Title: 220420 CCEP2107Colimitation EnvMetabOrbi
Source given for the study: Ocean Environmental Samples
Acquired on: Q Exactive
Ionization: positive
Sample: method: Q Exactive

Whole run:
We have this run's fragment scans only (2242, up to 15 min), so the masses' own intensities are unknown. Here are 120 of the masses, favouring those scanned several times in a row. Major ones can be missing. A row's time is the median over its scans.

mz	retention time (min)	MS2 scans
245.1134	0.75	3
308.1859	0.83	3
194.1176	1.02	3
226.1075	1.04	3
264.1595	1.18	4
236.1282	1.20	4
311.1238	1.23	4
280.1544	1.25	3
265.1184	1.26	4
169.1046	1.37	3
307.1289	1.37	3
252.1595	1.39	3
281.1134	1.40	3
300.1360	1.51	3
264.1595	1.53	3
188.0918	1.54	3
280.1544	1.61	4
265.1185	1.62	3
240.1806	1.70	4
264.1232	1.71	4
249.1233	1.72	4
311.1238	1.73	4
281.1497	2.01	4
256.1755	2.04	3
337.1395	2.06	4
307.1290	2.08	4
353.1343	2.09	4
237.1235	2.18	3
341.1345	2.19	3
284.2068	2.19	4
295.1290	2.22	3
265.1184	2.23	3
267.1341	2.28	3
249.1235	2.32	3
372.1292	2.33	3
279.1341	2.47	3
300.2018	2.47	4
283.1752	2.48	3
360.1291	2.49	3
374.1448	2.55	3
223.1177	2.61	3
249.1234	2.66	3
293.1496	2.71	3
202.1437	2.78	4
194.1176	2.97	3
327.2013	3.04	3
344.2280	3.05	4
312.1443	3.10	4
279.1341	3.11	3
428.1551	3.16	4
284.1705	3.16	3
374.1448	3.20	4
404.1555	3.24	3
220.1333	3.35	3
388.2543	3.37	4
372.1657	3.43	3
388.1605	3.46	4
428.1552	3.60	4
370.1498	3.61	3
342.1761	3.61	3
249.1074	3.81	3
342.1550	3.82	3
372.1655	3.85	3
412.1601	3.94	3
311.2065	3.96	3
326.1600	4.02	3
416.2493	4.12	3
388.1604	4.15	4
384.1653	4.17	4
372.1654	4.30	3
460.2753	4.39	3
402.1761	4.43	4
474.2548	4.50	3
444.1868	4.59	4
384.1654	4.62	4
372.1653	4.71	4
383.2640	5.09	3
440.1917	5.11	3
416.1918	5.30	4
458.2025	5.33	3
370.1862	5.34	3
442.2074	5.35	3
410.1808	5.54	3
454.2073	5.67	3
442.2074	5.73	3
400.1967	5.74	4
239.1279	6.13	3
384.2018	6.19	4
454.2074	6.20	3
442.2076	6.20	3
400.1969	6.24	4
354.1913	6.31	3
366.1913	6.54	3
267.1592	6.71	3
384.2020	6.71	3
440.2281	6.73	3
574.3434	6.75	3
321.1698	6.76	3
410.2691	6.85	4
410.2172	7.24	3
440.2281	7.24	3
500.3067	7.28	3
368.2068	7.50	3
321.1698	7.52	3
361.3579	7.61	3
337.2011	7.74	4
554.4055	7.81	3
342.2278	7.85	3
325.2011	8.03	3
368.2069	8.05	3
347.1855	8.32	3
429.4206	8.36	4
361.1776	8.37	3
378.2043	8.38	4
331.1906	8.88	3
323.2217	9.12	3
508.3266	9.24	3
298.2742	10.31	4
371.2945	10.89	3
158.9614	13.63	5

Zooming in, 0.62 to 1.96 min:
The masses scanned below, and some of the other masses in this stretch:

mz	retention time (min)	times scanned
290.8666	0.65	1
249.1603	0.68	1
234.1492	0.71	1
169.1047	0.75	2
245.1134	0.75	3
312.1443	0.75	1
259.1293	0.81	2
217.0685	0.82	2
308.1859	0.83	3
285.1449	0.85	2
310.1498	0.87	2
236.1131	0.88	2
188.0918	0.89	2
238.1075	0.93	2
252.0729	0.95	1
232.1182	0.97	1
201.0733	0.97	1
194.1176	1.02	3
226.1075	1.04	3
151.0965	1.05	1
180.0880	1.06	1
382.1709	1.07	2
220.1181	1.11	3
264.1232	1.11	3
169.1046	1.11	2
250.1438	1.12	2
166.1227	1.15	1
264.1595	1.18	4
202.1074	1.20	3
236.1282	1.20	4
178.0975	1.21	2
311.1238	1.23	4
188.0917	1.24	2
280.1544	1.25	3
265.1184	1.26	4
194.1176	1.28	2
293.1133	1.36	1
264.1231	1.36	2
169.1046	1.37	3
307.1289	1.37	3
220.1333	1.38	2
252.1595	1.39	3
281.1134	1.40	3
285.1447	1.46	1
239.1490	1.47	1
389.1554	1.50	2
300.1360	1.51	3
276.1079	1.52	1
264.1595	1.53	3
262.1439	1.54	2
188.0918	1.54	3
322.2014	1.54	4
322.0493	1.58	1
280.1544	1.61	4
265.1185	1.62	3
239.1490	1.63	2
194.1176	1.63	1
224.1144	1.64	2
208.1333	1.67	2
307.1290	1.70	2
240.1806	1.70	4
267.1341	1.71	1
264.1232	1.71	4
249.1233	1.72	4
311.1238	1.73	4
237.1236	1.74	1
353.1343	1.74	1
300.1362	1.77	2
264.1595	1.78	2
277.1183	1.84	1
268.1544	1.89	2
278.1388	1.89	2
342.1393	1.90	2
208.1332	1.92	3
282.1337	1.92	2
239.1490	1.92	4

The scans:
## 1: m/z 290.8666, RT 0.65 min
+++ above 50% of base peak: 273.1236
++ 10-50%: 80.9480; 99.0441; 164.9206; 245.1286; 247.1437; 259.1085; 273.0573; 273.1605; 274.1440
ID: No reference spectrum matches. No formula scored well.

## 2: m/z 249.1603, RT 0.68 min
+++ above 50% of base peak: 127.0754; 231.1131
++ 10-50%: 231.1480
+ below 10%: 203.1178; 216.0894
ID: Composition C14H21N2O2+; not identified further.
Peak formulas, by exact mass:
- 127.0754: C7H11O2+ (loss of C7H10N2)
- 203.1178: C12H15N2O+ (loss of C2H6O)

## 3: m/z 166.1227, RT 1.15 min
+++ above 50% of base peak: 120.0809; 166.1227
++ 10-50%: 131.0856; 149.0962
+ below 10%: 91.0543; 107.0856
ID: Composition C10H16NO+; not identified further.
Peak formulas, by exact mass:
- 91.0543: C7H7+ (loss of C3H9NO)
- 107.0856: C8H11+ (loss of C2H5NO)
- 120.0809: C8H10N+ (loss of C2H6O)
- 131.0856: C10H11+ (loss of H2O + NH3)
- 149.0962: C10H13O+ (loss of NH3)
- 166.1227: precursor

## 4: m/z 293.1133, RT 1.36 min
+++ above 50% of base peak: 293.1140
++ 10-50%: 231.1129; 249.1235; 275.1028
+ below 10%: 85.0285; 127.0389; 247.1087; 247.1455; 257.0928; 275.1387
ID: Composition C14H17N2O5+; not identified further.
Peak formulas, by exact mass:
- 85.0285: C4H5O2+
- 127.0389: C6H7O3+ (loss of C8H10N2O2)
- 231.1129: C13H15N2O2+ (loss of CH2O3)
- 247.1087: C13H15N2O3+ (loss of CH2O2)
- 249.1235: C13H17N2O3+ (loss of CO2)
- 257.0928: C14H13N2O3+ (loss of 2 H2O)
- 275.1028: C14H15N2O4+ (loss of H2O)
- 293.1140: precursor

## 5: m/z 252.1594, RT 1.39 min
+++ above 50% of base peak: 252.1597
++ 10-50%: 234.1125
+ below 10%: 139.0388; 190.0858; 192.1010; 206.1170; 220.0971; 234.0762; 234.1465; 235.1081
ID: Composition C14H22NO3+; not identified further. A better scan would help confirm this.

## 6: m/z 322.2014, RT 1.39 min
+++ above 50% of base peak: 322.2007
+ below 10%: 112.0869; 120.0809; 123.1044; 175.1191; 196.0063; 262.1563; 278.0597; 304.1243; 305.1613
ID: Best ion formula, uncertain: C18H28NO4+. A better scan would help confirm this.

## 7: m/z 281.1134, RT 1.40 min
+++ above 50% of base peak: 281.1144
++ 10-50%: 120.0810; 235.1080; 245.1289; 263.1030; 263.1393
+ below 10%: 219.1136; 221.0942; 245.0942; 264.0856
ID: Best ion formula, uncertain: C13H17N2O5+. Another ion of the same compound would help confirm this.

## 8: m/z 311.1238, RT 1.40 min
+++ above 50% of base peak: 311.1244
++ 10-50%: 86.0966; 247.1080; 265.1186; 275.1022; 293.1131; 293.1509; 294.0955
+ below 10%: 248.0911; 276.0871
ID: C14H19N2O6+; most likely C14H18N2O6 as [M+H]+. No structure assigned.
Peak formulas, by exact mass:
- 86.0966: C5H12N+
- 247.1080: C13H15N2O3+ (loss of CH2O2 + H2O)
- 248.0911: C13H14NO4+ (loss of CH5NO2)
- 265.1186: C13H17N2O4+ (loss of CH2O2)
- 275.1022: C14H15N2O4+ (loss of 2 H2O)
- 276.0871: C14H14NO5+ (loss of H2O + NH3)
- 293.1131: C14H17N2O5+ (loss of H2O)
- 311.1244: precursor

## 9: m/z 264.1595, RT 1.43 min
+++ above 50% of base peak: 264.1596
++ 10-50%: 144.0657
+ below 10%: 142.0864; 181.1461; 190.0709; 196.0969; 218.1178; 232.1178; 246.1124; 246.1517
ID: Best ion formula, uncertain: C15H22NO3+.
Peak formulas, by exact mass:
- 142.0864: C7H12NO2+ (loss of C8H10O)
- 144.0657: C6H10NO3+ (loss of C9H12)
- 196.0969: C10H14NO3+ (loss of C5H8)
- 218.1178: C13H16NO2+ (loss of C2H6O)
- 264.1596: precursor

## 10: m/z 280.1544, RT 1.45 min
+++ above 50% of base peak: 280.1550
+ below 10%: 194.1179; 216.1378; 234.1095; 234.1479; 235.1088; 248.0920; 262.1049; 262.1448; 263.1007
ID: Best ion formula, uncertain: C15H22NO4+.
Peak formulas, by exact mass:
- 194.1179: C11H16NO2+ (loss of C4H6O2)
- 216.1378: C14H18NO+ (loss of CH2O2 + H2O)
- 262.1448: C15H20NO3+ (loss of H2O)
- 280.1550: precursor

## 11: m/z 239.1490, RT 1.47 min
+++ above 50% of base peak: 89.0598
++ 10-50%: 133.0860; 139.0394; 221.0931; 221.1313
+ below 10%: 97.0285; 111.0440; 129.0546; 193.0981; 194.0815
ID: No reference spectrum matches. Candidate ion formulas, none certain: C10H23O6+ 0.48. Small ions: 133.0860 C6H13O3+, 89.0598 C4H9O2+. Commonly read as 133.0860 (polyethylene glycol unit), 89.0598 (polyethylene glycol unit), though other structures fit.

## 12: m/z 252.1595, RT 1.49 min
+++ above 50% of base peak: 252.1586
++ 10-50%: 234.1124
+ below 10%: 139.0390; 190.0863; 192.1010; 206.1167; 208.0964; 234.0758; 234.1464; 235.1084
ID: Best ion formula, uncertain: C14H22NO3+. A better scan would help confirm this.

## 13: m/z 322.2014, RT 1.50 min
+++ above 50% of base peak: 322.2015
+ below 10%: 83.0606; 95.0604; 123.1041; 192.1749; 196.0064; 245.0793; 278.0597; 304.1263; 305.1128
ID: Best ion formula, uncertain: C18H28NO4+. A better scan would help confirm this.

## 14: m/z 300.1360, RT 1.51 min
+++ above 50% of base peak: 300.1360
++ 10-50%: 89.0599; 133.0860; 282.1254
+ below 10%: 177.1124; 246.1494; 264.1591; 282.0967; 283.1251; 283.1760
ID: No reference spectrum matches. Candidate ion formulas, none certain: C14H23NO4P+ 0.72; C15H23ClNO3+ 0.26. The first would be C14H22NO4P as [M+H]+. Precursor loses H2O to 282.1254. Small ions: 133.0860 C6H13O3+, 89.0599 C4H9O2+. Commonly read as 133.0860 (polyethylene glycol unit), 89.0599 (polyethylene glycol unit), though other structures fit.

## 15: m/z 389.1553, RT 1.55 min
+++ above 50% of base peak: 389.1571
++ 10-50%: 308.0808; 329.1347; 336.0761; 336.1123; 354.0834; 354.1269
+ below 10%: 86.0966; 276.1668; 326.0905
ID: Best ion formula, uncertain: C16H25N2O9+. A better scan would help confirm this.

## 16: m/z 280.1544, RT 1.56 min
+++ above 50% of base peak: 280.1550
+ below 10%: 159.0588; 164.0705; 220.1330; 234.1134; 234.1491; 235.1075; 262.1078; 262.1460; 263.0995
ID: Composition C15H22NO4+; not identified further.
Peak formulas, by exact mass:
- 164.0705: C9H10NO2+ (loss of C6H12O2)
- 220.1330: C13H18NO2+ (loss of C2H4O2)
- 234.1134: C13H16NO3+ (loss of C2H6O)
- 234.1491: C14H20NO2+ (loss of CH2O2)
- 280.1550: precursor

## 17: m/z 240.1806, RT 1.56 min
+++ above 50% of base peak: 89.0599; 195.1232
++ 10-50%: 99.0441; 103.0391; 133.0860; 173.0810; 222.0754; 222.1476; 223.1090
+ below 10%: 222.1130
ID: C10H26NO5+; most likely C10H22O5 as [M+NH4]+. No structure assigned. Likely class: Organooxygen compounds.
Peak formulas, by exact mass:
- 89.0599: C4H9O2+
- 99.0441: C5H7O2+
- 103.0391: C4H7O3+
- 195.1232: C8H19O5+ (loss of C2H7N)
Structure candidates for C10H22O5 [M+NH4]+, most likely first:
- 3,6,9,12-Tetraoxatetradecan-1-ol, CCOCCOCCOCCOCCO (0.43)
- none of these (0.57)

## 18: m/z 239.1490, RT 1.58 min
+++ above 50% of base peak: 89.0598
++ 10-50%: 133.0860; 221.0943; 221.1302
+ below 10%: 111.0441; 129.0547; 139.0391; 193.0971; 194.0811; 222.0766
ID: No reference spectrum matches. Candidate ion formulas, none certain: C10H23O6+ 0.42. Small ions: 133.0860 C6H13O3+, 89.0598 C4H9O2+. Commonly read as 133.0860 (polyethylene glycol unit), 89.0598 (polyethylene glycol unit), though other structures fit.

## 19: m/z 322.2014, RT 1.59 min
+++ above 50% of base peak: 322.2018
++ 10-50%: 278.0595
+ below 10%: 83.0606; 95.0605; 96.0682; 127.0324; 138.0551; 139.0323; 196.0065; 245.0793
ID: Best ion formula, uncertain: C18H28NO4+. A better scan would help confirm this.

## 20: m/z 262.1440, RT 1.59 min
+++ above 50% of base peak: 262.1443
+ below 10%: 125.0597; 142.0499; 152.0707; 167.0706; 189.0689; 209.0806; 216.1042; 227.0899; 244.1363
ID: Best ion formula, uncertain: C15H20NO3+.
Peak formulas, by exact mass:
- 125.0597: C7H9O2+ (loss of C8H11NO)
- 142.0499: C6H8NO3+ (loss of C9H12)
- 152.0707: C8H10NO2+ (loss of C7H10O)
- 167.0706: C9H11O3+ (loss of C6H9N)
- 262.1443: precursor

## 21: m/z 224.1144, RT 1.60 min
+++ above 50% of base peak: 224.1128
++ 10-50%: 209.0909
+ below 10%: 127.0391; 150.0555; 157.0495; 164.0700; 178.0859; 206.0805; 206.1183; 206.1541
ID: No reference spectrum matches. No formula scored well.

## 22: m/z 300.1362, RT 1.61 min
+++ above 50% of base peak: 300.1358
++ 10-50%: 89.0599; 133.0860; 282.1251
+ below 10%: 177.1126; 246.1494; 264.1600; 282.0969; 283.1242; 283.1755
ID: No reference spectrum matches. Candidate ion formulas, none certain: C14H23NO4P+ 0.76; C15H23ClNO3+ 0.22. The first would be C14H22NO4P as [M+H]+. Precursor loses H2O to 282.1251. Small ions: 133.0860 C6H13O3+, 89.0599 C4H9O2+. Commonly read as 133.0860 (polyethylene glycol unit), 89.0599 (polyethylene glycol unit), though other structures fit.

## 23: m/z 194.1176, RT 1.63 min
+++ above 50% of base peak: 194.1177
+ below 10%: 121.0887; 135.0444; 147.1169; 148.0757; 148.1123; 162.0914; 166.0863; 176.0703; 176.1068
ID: C11H16NO2+; most likely C11H15NO2 as [M+H]+. No structure assigned.
Peak formulas, by exact mass:
- 121.0887: C8H11N+•
- 135.0444: C8H7O2+ (loss of C3H9N)
- 148.0757: C9H10NO+ (loss of C2H6O)
- 148.1123: C10H14N+ (loss of CH2O2)
- 162.0914: C10H12NO+ (loss of CH4O)
- 166.0863: C9H12NO2+ (loss of C2H4)
- 176.1068: C11H14NO+ (loss of H2O)
- 194.1177: precursor

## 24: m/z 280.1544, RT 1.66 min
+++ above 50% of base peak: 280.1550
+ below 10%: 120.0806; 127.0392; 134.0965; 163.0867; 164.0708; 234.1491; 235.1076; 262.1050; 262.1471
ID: Composition C15H22NO4+; not identified further.
Peak formulas, by exact mass:
- 120.0806: C8H10N+ (loss of C7H12O4)
- 127.0392: C6H7O3+ (loss of C9H15NO)
- 134.0965: C9H12N+ (loss of C6H10O4)
- 164.0708: C9H10NO2+ (loss of C6H12O2)
- 234.1491: C14H20NO2+ (loss of CH2O2)
- 280.1550: precursor

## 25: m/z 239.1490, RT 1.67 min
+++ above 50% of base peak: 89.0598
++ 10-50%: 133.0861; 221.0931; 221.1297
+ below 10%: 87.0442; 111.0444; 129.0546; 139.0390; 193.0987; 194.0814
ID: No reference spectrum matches. Candidate ion formulas, none certain: C10H23O6+ 0.72. The first would be C10H22O6 as [M+H]+. Under C10H23O6+: assigned ions: 133.0861 C6H13O3+, 129.0546 C6H9O3+, 111.0444 C6H7O2+, 89.0598 C4H9O2+, 87.0442 C4H7O2+.

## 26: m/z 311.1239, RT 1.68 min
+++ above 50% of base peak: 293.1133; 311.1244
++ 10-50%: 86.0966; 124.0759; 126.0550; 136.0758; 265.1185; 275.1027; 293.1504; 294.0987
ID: C14H19N2O6+; most likely C14H18N2O6 as [M+H]+. No structure assigned.
Peak formulas, by exact mass:
- 86.0966: C5H12N+
- 124.0759: C7H10NO+ (loss of C7H9NO5)
- 126.0550: C6H8NO2+ (loss of C8H11NO4)
- 136.0758: C8H10NO+ (loss of C6H9NO5)
- 265.1185: C13H17N2O4+ (loss of CH2O2)
- 275.1027: C14H15N2O4+ (loss of 2 H2O)
- 293.1133: C14H17N2O5+ (loss of H2O)
- 311.1244: precursor

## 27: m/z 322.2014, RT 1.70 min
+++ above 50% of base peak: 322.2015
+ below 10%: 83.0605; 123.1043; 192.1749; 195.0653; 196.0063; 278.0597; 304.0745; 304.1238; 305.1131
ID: Best ion formula, uncertain: C18H28NO4+. A better scan would help confirm this.

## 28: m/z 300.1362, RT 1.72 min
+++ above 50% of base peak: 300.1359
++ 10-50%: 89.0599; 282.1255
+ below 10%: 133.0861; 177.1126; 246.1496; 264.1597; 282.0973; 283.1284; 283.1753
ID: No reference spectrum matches. Candidate ion formulas, none certain: C14H23NO4P+ 0.89; C15H23ClNO3+ 0.08. The first would be C14H22NO4P as [M+H]+. Precursor loses H2O to 282.1255. Small ions: 133.0861 C6H13O3+, 89.0599 C4H9O2+. Commonly read as 133.0861 (polyethylene glycol unit), 89.0599 (polyethylene glycol unit), though other structures fit.

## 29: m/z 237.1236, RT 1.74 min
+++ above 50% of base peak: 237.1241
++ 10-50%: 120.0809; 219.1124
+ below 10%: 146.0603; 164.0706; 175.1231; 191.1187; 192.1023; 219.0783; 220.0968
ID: Best ion formula, uncertain: C12H17N2O3+.
Peak formulas, by exact mass:
- 120.0809: C8H10N+ (loss of C4H7NO3)
- 146.0603: C9H8NO+ (loss of C3H9NO2)
- 164.0706: C9H10NO2+ (loss of C3H7NO)
- 175.1231: C11H15N2+ (loss of CH2O3)
- 191.1187: C11H15N2O+ (loss of CH2O2)
- 192.1023: C11H14NO2+ (loss of CH3NO)
- 219.1124: C12H15N2O2+ (loss of H2O)
- 220.0968: C12H14NO3+ (loss of NH3)
- 237.1241: precursor

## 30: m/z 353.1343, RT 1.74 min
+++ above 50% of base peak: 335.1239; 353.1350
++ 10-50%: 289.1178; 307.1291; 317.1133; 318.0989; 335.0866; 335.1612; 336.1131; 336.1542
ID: Best ion formula, uncertain: C16H21N2O7+.
Peak formulas, by exact mass:
- 289.1178: C15H17N2O4+ (loss of CH2O2 + H2O)
- 307.1291: C15H19N2O5+ (loss of CH2O2)
- 317.1133: C16H17N2O5+ (loss of 2 H2O)
- 335.1239: C16H19N2O6+ (loss of H2O)
- 353.1350: precursor

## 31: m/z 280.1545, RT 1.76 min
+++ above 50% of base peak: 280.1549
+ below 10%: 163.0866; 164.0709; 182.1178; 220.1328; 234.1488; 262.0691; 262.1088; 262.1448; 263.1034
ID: Best ion formula, uncertain: C15H22NO4+.
Peak formulas, by exact mass:
- 164.0709: C9H10NO2+ (loss of C6H12O2)
- 182.1178: C10H16NO2+ (loss of C5H6O2)
- 220.1328: C13H18NO2+ (loss of C2H4O2)
- 234.1488: C14H20NO2+ (loss of CH2O2)
- 262.1448: C15H20NO3+ (loss of H2O)
- 280.1549: precursor

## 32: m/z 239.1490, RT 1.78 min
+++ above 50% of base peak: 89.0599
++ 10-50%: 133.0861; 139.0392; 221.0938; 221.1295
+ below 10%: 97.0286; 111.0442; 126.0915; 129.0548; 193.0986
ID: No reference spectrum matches. Candidate ion formulas, none certain: C10H23O6+ 0.56. The first would be C10H22O6 as [M+H]+. Under C10H23O6+: fragments: 133.0861 C6H13O3+, 129.0548 C6H9O3+, 111.0442 C6H7O2+, 97.0286 C5H5O2+, 89.0599 C4H9O2+.

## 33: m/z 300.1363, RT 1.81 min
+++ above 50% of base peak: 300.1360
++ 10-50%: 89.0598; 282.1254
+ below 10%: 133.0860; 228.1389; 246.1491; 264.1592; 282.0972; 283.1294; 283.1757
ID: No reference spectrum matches. Candidate ion formulas, none certain: C14H23NO4P+ 0.76; C15H23ClNO3+ 0.22. The first would be C14H22NO4P as [M+H]+. Precursor loses H2O to 282.1254. Small ions: 133.0860 C6H13O3+, 89.0598 C4H9O2+. Commonly read as 133.0860 (polyethylene glycol unit), 89.0598 (polyethylene glycol unit), though other structures fit.

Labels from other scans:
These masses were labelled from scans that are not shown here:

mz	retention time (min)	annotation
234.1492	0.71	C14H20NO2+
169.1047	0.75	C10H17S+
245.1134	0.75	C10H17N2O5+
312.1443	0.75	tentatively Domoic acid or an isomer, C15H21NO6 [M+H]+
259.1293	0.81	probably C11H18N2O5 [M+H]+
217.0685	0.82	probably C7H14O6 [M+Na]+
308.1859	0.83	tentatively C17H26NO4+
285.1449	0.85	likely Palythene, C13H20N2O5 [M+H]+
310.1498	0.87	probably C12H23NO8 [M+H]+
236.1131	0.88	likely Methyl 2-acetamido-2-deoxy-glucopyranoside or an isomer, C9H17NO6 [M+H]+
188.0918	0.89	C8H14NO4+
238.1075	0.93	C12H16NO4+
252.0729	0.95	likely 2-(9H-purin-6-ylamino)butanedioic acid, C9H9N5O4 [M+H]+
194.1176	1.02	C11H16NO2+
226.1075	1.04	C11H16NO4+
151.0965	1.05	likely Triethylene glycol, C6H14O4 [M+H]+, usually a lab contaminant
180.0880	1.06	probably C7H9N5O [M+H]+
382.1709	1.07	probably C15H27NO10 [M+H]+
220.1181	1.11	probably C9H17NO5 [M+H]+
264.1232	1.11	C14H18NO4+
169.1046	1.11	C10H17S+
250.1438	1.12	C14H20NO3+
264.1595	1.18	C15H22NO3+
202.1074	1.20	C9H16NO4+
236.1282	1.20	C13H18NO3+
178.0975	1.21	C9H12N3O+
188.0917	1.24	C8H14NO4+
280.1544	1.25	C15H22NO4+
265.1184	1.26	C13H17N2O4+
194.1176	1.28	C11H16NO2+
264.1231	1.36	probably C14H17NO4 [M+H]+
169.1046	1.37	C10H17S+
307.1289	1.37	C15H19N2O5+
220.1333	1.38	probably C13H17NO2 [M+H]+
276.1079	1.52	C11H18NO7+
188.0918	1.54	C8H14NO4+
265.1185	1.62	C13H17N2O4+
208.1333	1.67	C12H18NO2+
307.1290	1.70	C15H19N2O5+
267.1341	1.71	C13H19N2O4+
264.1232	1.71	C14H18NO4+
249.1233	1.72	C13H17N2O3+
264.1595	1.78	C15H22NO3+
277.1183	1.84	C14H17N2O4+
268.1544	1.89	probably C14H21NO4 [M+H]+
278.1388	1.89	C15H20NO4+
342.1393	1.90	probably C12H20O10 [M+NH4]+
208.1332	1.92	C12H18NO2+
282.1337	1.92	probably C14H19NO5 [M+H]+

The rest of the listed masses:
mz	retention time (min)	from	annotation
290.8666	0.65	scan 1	not assigned
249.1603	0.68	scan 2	C14H21N2O2+
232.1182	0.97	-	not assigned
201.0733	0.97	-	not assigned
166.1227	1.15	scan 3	C10H16NO+
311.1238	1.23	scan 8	probably C14H18N2O6 [M+H]+
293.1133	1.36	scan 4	C14H17N2O5+
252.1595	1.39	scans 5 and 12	probably C14H22NO3+
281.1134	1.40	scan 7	tentatively C13H17N2O5+
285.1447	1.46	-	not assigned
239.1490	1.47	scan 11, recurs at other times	not assigned (perhaps background, or a peak's tail)
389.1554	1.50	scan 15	tentatively C16H25N2O9+
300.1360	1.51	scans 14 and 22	not assigned
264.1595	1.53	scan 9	tentatively C15H22NO3+
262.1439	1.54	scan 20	tentatively C15H20NO3+
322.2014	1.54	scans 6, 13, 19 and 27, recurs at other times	tentatively C18H28NO4+ (perhaps background, or a peak's tail)
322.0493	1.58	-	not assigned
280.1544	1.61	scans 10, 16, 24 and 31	tentatively C15H22NO4+
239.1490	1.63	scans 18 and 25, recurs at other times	not assigned (perhaps background, or a peak's tail)
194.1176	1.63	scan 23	probably C11H15NO2 [M+H]+
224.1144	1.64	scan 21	not assigned
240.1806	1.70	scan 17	probably C10H22O5 [M+NH4]+
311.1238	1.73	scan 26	probably C14H18N2O6 [M+H]+
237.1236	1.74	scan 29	tentatively C12H17N2O3+
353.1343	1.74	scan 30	tentatively C16H21N2O7+
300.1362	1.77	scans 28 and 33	not assigned
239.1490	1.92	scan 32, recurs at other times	not assigned (perhaps background, or a peak's tail)